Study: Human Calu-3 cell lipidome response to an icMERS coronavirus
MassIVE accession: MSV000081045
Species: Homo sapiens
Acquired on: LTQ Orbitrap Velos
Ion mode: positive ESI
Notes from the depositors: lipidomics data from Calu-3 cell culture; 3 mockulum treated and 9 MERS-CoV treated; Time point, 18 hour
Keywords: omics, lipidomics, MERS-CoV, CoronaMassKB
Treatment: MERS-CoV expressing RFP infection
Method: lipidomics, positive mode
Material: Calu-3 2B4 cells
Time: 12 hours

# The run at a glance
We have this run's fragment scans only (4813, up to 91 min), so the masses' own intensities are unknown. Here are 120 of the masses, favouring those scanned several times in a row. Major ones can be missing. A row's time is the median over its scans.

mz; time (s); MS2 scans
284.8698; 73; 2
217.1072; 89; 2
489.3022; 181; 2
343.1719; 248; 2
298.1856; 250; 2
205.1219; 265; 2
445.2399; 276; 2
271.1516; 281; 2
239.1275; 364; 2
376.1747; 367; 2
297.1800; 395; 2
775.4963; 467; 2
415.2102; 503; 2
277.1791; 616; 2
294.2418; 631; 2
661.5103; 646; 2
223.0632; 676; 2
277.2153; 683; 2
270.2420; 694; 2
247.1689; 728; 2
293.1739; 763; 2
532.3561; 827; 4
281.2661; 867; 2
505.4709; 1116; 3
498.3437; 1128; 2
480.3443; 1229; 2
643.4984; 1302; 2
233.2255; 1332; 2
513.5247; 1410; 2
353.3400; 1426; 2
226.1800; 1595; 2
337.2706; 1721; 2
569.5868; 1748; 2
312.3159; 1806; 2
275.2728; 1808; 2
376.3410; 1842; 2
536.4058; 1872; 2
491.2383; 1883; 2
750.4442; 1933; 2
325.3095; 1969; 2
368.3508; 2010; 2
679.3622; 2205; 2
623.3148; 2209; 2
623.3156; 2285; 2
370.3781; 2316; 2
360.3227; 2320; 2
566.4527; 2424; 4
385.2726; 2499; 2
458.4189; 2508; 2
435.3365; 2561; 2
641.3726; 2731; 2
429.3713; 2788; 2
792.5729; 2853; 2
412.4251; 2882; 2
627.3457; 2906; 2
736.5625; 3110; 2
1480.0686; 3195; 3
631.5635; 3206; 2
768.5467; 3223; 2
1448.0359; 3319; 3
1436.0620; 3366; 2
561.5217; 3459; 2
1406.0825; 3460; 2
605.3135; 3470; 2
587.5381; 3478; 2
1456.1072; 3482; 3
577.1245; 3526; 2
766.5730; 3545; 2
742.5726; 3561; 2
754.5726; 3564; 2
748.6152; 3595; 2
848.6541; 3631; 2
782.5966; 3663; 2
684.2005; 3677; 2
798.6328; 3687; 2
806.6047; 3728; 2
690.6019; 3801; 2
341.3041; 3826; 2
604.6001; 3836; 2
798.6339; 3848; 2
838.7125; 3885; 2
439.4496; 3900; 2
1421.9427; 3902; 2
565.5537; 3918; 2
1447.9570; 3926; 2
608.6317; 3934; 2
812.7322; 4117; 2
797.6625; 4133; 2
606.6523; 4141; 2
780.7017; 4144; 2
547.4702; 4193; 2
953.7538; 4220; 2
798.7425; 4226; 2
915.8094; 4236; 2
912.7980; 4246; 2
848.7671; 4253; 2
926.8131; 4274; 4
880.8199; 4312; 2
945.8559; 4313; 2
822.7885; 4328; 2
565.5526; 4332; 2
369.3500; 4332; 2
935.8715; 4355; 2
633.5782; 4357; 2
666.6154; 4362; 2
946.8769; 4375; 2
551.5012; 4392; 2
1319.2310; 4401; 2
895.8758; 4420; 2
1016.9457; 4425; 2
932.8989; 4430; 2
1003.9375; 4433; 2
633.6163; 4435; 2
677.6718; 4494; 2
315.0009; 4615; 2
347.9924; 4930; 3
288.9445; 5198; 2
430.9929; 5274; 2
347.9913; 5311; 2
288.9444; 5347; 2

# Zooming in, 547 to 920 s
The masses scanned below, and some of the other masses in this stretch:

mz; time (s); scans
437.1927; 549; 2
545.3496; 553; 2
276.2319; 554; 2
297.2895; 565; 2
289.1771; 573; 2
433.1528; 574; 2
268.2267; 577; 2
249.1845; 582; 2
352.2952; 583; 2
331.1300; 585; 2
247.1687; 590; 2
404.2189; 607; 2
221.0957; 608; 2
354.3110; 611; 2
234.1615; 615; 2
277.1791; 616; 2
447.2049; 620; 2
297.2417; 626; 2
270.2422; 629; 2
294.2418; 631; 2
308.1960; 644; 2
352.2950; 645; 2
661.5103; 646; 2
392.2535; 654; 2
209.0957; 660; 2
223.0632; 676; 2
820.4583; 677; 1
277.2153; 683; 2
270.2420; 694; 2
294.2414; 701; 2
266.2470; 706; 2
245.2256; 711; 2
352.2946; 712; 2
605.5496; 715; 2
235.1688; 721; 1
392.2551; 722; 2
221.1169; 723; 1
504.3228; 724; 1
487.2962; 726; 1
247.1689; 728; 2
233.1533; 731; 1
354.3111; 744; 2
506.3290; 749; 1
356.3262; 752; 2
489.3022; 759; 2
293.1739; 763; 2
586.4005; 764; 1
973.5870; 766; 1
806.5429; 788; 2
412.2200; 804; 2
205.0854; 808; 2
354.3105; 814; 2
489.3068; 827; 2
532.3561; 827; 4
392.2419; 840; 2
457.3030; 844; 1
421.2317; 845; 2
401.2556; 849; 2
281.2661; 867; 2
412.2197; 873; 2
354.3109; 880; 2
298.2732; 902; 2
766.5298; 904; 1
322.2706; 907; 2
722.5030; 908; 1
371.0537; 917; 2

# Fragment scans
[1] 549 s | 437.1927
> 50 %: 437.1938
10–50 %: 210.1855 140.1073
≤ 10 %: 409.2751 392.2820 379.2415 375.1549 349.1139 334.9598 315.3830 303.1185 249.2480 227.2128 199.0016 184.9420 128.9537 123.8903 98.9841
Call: Ion formula probably C24H30NaO6+. A better scan would help confirm this.

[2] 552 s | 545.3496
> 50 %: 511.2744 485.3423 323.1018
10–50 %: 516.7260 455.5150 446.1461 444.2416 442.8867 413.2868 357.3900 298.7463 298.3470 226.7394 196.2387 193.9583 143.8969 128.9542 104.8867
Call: Ion formula probably C31H50N2O4P+. Another ion of the same compound would help confirm this.

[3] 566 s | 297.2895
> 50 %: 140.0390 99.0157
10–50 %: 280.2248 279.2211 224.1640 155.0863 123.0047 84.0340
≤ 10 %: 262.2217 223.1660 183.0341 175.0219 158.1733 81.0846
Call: The ion is C18H37N2O+. A better scan would help confirm this. Some main peaks are unassigned, so the spectrum may be mixed.

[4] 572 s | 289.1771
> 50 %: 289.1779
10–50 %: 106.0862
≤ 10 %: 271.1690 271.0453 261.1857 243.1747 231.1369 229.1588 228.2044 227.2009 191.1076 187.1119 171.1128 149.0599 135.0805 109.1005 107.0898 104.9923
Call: Ion formula probably C16H26NaO3+. Another ion of the same compound would help confirm this.

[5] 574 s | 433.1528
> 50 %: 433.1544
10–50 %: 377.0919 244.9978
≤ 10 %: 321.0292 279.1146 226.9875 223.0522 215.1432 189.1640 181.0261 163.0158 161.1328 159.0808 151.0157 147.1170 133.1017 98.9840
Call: Neutral losses: C4H8 to 377.0919. By mass alone: 161.1328 C12H17+, 147.1170 C11H15+. Ranked ion formulas (unconfirmed): C19H31O7P2+ 0.41; C24H27NaO4P+ 0.10. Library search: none.

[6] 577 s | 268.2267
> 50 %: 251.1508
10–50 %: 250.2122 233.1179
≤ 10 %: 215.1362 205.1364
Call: The ion is C16H30NO2+. A better scan would help confirm this. Some main peaks are unassigned, so the spectrum may be mixed.

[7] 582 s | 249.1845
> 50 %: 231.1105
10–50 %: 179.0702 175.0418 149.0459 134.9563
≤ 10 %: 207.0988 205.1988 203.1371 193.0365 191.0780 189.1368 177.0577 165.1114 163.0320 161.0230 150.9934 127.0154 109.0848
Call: The ion is C16H25O2+. A better scan would help confirm this. Some main peaks are unassigned, so the spectrum may be mixed.

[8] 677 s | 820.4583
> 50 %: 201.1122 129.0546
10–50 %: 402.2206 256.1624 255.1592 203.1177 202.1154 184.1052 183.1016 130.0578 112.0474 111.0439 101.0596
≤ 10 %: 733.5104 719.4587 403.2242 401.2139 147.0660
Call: Ion formula probably C40H68NO16+. The selected precursor is its M+2 isotope peak. Estimated probability 0.61.

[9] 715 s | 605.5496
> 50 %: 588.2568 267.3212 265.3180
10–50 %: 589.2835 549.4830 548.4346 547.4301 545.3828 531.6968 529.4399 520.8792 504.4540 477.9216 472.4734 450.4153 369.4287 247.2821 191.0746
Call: The ion is C39H73O4+. A better scan would help confirm this. Some main peaks are unassigned, so the spectrum may be mixed.

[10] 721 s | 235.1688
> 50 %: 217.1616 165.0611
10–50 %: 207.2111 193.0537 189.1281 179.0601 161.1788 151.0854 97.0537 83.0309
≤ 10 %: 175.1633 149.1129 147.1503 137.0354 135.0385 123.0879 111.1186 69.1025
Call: The ion is C15H23O2+. A better scan would help confirm this. Some main peaks are unassigned, so the spectrum may be mixed.

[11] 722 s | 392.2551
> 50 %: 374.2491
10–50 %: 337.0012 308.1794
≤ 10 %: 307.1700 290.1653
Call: The ion is C21H34N3O4+. A better scan would help confirm this.

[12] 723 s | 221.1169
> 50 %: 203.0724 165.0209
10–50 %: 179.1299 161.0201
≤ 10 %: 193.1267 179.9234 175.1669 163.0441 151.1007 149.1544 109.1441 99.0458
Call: The ion is C13H17O3+. A better scan would help confirm this. Some main peaks are unassigned, so the spectrum may be mixed.

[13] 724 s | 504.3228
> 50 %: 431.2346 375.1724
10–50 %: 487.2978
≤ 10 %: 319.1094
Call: Ion formula probably C29H47NO4P+. Estimated probability 0.59.
Assigned peaks:
  m/z 319.1094 C17H20O4P+
  m/z 375.1724 C21H28O4P+
  m/z 431.2346 C25H36O4P+
  m/z 487.2978 C29H44O4P+
Chance of each structure for C29H43O4P [M+NH4]+:
  CC(C)(C)c1cc2c(c(C(C)(C)C)c1)OP(=O)(O)Oc1c(cc(C(C)(C)C)cc1C(C)(C)C)C2, p=47%
  not listed, p=53%

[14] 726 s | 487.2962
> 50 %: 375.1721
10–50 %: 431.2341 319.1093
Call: [M+H]+ of C29H43O4P; best candidate, uncertain: CC(C)(C)c1cc2c(c(C(C)(C)C)c1)OP(=O)(O)Oc1c(cc(C(C)(C)C)cc1C(C)(C)C)C2. Estimated probability 0.53. Likely class: Organic phosphoric acids and derivatives.
Assigned peaks:
  m/z 319.1093 C17H20O4P+
  m/z 375.1721 C21H28O4P+
  m/z 431.2341 C25H36O4P+
Chance of each structure for C29H43O4P [M+H]+:
  CC(C)(C)c1cc2c(c(C(C)(C)C)c1)OP(=O)(O)Oc1c(cc(C(C)(C)C)cc1C(C)(C)C)C2, p=53%
  CC(C)(C)c1ccc2c(C(C)(C)C)c1Cc1c(C(C)(C)C)ccc(c1C(C)(C)C)OP(=O)(O)O2, p=4%
  COP1(=O)Oc2c(cc(C(C)(C)C)cc2C(C)(C)C)-c2cc(C(C)(C)C)cc(C(C)(C)C)c2O1, p=4%
  CC(C)(C)c1cc2c(c(C(C)(C)C)c1)Cc1c(cc(C(C)(C)C)cc1C(C)(C)C)OP(=O)(O)O2, p=4%
  not listed, p=35%

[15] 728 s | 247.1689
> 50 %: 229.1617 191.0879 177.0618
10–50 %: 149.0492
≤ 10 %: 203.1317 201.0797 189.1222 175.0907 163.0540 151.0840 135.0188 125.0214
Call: The ion is C16H23O2+. A better scan would help confirm this. Some main peaks are unassigned, so the spectrum may be mixed.

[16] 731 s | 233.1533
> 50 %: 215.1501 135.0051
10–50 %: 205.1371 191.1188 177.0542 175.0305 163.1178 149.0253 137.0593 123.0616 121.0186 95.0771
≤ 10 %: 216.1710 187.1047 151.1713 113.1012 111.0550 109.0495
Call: Ion formula probably C15H21O2+. A better scan would help confirm this. Some main peaks are unassigned, so the spectrum may be mixed.

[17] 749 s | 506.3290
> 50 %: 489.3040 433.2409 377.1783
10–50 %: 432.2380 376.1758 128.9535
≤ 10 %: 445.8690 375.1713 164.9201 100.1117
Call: Neutral losses: NH3 to 489.3040. By mass alone: 100.1117 C6H14N+. No confident formula. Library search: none.

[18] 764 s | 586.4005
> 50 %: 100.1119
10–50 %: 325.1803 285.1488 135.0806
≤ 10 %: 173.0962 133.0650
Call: By mass alone: 135.0806 C9H11O+, 100.1119 C6H14N+. Ranked ion formulas (unconfirmed): C35H57NO4P+ 0.23. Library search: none.

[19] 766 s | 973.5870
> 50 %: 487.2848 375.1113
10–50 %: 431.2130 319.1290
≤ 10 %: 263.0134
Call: Ion C58H87O8P2+, likely [2M+H]+ of C29H43O4P; structure open. Another ion of the same compound would help confirm this. Estimated probability 0.76.
Assigned peaks:
  m/z 375.1113 C16H25O6P2+

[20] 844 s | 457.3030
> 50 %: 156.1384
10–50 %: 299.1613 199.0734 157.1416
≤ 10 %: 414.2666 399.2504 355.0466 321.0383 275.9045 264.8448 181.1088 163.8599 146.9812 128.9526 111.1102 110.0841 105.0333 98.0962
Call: By mass alone: 156.1384 C9H18NO+, 98.0962 C6H12N+. No confident formula. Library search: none.

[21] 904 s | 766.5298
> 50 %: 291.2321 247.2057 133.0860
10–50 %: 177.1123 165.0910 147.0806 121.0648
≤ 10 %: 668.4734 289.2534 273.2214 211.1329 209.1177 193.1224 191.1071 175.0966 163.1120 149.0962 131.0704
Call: [M+NH4]+ of C39H72O13; a weak lead is CCCCCCCCCc1ccc(OCCOCCOCCOCCOCCOCCOCCOCCOCCOCCOCCOCCO)cc1 or something close to it. Estimated probability 0.53. Likely class: Phenol ethers.
Assigned peaks:
  m/z 121.0648 C8H9O+
  m/z 131.0704 C6H11O3+
  m/z 133.0860 C6H13O3+
  m/z 147.0806 C10H11O+
  m/z 149.0962 C10H13O+
  m/z 163.1120 C11H15O+
  m/z 165.0910 C10H13O2+
  m/z 175.0966 C8H15O4+
  m/z 177.1123 C8H17O4+
  m/z 191.1071 C12H15O2+
  m/z 193.1224 C12H17O2+
  m/z 209.1177 C12H17O3+
  m/z 247.2057 C17H27O+
  m/z 273.2214 C19H29O+
  m/z 289.2534 C20H33O+
  m/z 291.2321 C19H31O2+
  m/z 668.4734 C37H66NO9+
Chance of each structure for C39H72O13 [M+NH4]+:
  CCCCCCCCCc1ccc(OCCOCCOCCOCCOCCOCCOCCOCCOCCOCCOCCOCCO)cc1, p=36%
  CCC(C)CCC(CC)c1ccc(OCCOCCOCCOCCOCCOCCOCCOCCOCCOCCOCCOCCO)cc1, p=4%
  CCCCCCC(C)(C)c1ccc(OCCOCCOCCOCCOCCOCCOCCOCCOCCOCCOCCOCCO)cc1, p=3%
  not listed, p=57%

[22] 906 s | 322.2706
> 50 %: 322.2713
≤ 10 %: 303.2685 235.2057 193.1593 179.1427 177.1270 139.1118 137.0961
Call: Ion formula probably C18H37NNaO2+. Another ion of the same compound would help confirm this. Estimated probability 0.50.
Assigned peaks:
  m/z 137.0961 C9H13O+
  m/z 139.1118 C9H15O+
  m/z 235.2057 C16H27O+
  m/z 322.2713 precursor

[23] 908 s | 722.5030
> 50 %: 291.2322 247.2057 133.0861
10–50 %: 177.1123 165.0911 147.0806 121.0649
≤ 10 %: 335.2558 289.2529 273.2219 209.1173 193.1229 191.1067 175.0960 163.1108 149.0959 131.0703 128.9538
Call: [M+NH4]+ of C37H68O12; a weak lead is CCCCCCCCCc1ccc(OCCOCCOCCOCCOCCOCCOCCOCCOCCOCCOCCO)cc1 or something close to it. Estimated probability 0.53. Likely class: Phenol ethers.
Assigned peaks:
  m/z 121.0649 C8H9O+
  m/z 131.0703 C6H11O3+
  m/z 133.0861 C6H13O3+
  m/z 147.0806 C10H11O+
  m/z 149.0959 C10H13O+
  m/z 165.0911 C10H13O2+
  m/z 175.0960 C8H15O4+
  m/z 177.1123 C8H17O4+
  m/z 191.1067 C12H15O2+
  m/z 193.1229 C12H17O2+
  m/z 209.1173 C12H17O3+
  m/z 247.2057 C17H27O+
  m/z 273.2219 C19H29O+
  m/z 291.2322 C19H31O2+
Chance of each structure for C37H68O12 [M+NH4]+:
  CCCCCCCCCc1ccc(OCCOCCOCCOCCOCCOCCOCCOCCOCCOCCOCCO)cc1, p=39%
  CCCCCCC(C)(C)c1ccc(OCCOCCOCCOCCOCCOCCOCCOCCOCCOCCOCCO)cc1, p=5%
  CCC(C)CCC(CC)c1ccc(OCCOCCOCCOCCOCCOCCOCCOCCOCCOCCOCCO)cc1, p=5%
  CCCCCC(C)(CC)c1ccc(OCCOCCOCCOCCOCCOCCOCCOCCOCCOCCOCCO)cc1, p=4%
  not listed, p=47%

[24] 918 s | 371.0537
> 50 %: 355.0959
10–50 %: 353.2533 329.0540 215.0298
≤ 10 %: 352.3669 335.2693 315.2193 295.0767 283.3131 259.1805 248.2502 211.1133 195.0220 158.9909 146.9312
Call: Likely metal adduct ion. A better scan would help confirm this. Estimated probability 0.73.

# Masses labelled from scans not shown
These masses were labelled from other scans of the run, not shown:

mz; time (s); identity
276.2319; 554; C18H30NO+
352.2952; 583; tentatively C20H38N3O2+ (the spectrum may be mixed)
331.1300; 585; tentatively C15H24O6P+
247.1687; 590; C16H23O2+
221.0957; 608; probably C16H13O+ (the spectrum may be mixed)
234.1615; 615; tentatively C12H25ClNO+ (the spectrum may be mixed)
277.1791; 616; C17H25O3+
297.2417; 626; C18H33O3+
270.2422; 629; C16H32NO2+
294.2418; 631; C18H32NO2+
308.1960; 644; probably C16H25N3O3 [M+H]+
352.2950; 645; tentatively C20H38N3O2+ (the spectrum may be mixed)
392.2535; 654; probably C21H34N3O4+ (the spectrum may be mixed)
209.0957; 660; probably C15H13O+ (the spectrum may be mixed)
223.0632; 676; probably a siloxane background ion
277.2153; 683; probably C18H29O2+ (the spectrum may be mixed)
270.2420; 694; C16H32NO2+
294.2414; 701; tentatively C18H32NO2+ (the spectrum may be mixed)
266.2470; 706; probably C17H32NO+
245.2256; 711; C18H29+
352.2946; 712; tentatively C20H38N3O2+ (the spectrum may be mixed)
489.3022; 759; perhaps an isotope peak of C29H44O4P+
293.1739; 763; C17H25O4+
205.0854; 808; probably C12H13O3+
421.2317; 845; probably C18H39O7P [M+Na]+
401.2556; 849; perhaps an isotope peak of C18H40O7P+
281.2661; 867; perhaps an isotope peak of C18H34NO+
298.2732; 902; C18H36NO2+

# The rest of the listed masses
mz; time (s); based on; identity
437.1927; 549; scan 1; tentatively C24H30NaO6+
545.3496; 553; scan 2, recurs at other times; tentatively C31H50N2O4P+ (perhaps background, or a peak's tail)
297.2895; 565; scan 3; probably C18H37N2O+ (the spectrum may be mixed)
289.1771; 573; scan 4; tentatively C16H26NaO3+
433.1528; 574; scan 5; unassigned
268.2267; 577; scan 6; probably C16H30NO2+ (the spectrum may be mixed)
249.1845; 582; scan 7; probably C16H25O2+ (the spectrum may be mixed)
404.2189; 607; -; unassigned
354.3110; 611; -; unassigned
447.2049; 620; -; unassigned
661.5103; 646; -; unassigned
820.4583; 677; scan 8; perhaps an isotope peak of C40H68NO16+
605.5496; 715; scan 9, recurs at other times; probably C39H73O4+ (the spectrum may be mixed) (perhaps background, or a peak's tail)
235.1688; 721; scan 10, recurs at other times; probably C15H23O2+ (the spectrum may be mixed) (perhaps background, or a peak's tail)
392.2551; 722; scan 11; probably C21H34N3O4+
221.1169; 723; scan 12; probably C13H17O3+ (the spectrum may be mixed)
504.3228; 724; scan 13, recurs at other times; tentatively C29H47NO4P+ (perhaps background, or a peak's tail)
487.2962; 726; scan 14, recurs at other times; tentatively CC(C)(C)c1cc2c(c(C(C)(C)C)c1)OP(=O)(O)Oc1c(cc(C(C)(C)C)cc1C(C)(C)C)C2, C29H43O4P [M+H]+, usually a lab contaminant (perhaps background, or a peak's tail)
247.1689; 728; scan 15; probably C16H23O2+ (the spectrum may be mixed)
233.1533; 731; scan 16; tentatively C15H21O2+ (the spectrum may be mixed)
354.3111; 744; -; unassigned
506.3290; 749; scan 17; unassigned
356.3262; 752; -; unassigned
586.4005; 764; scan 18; unassigned
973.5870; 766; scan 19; probably C29H43O4P [2M+H]+
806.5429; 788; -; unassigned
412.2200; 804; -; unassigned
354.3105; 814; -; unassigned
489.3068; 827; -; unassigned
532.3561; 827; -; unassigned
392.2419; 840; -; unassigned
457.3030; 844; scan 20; unassigned
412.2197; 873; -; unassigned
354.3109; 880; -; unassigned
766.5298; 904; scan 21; tentatively CCCCCCCCCc1ccc(OCCOCCOCCOCCOCCOCCOCCOCCOCCOCCOCCOCCO)cc1 or an isomer, C39H72O13 [M+NH4]+, usually a lab contaminant
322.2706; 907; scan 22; tentatively C18H37NNaO2+
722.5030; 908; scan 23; tentatively CCCCCCCCCc1ccc(OCCOCCOCCOCCOCCOCCOCCOCCOCCOCCOCCO)cc1 or an isomer, C37H68O12 [M+NH4]+, usually a lab contaminant
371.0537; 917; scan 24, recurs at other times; probably a metal adduct ion (perhaps background, or a peak's tail)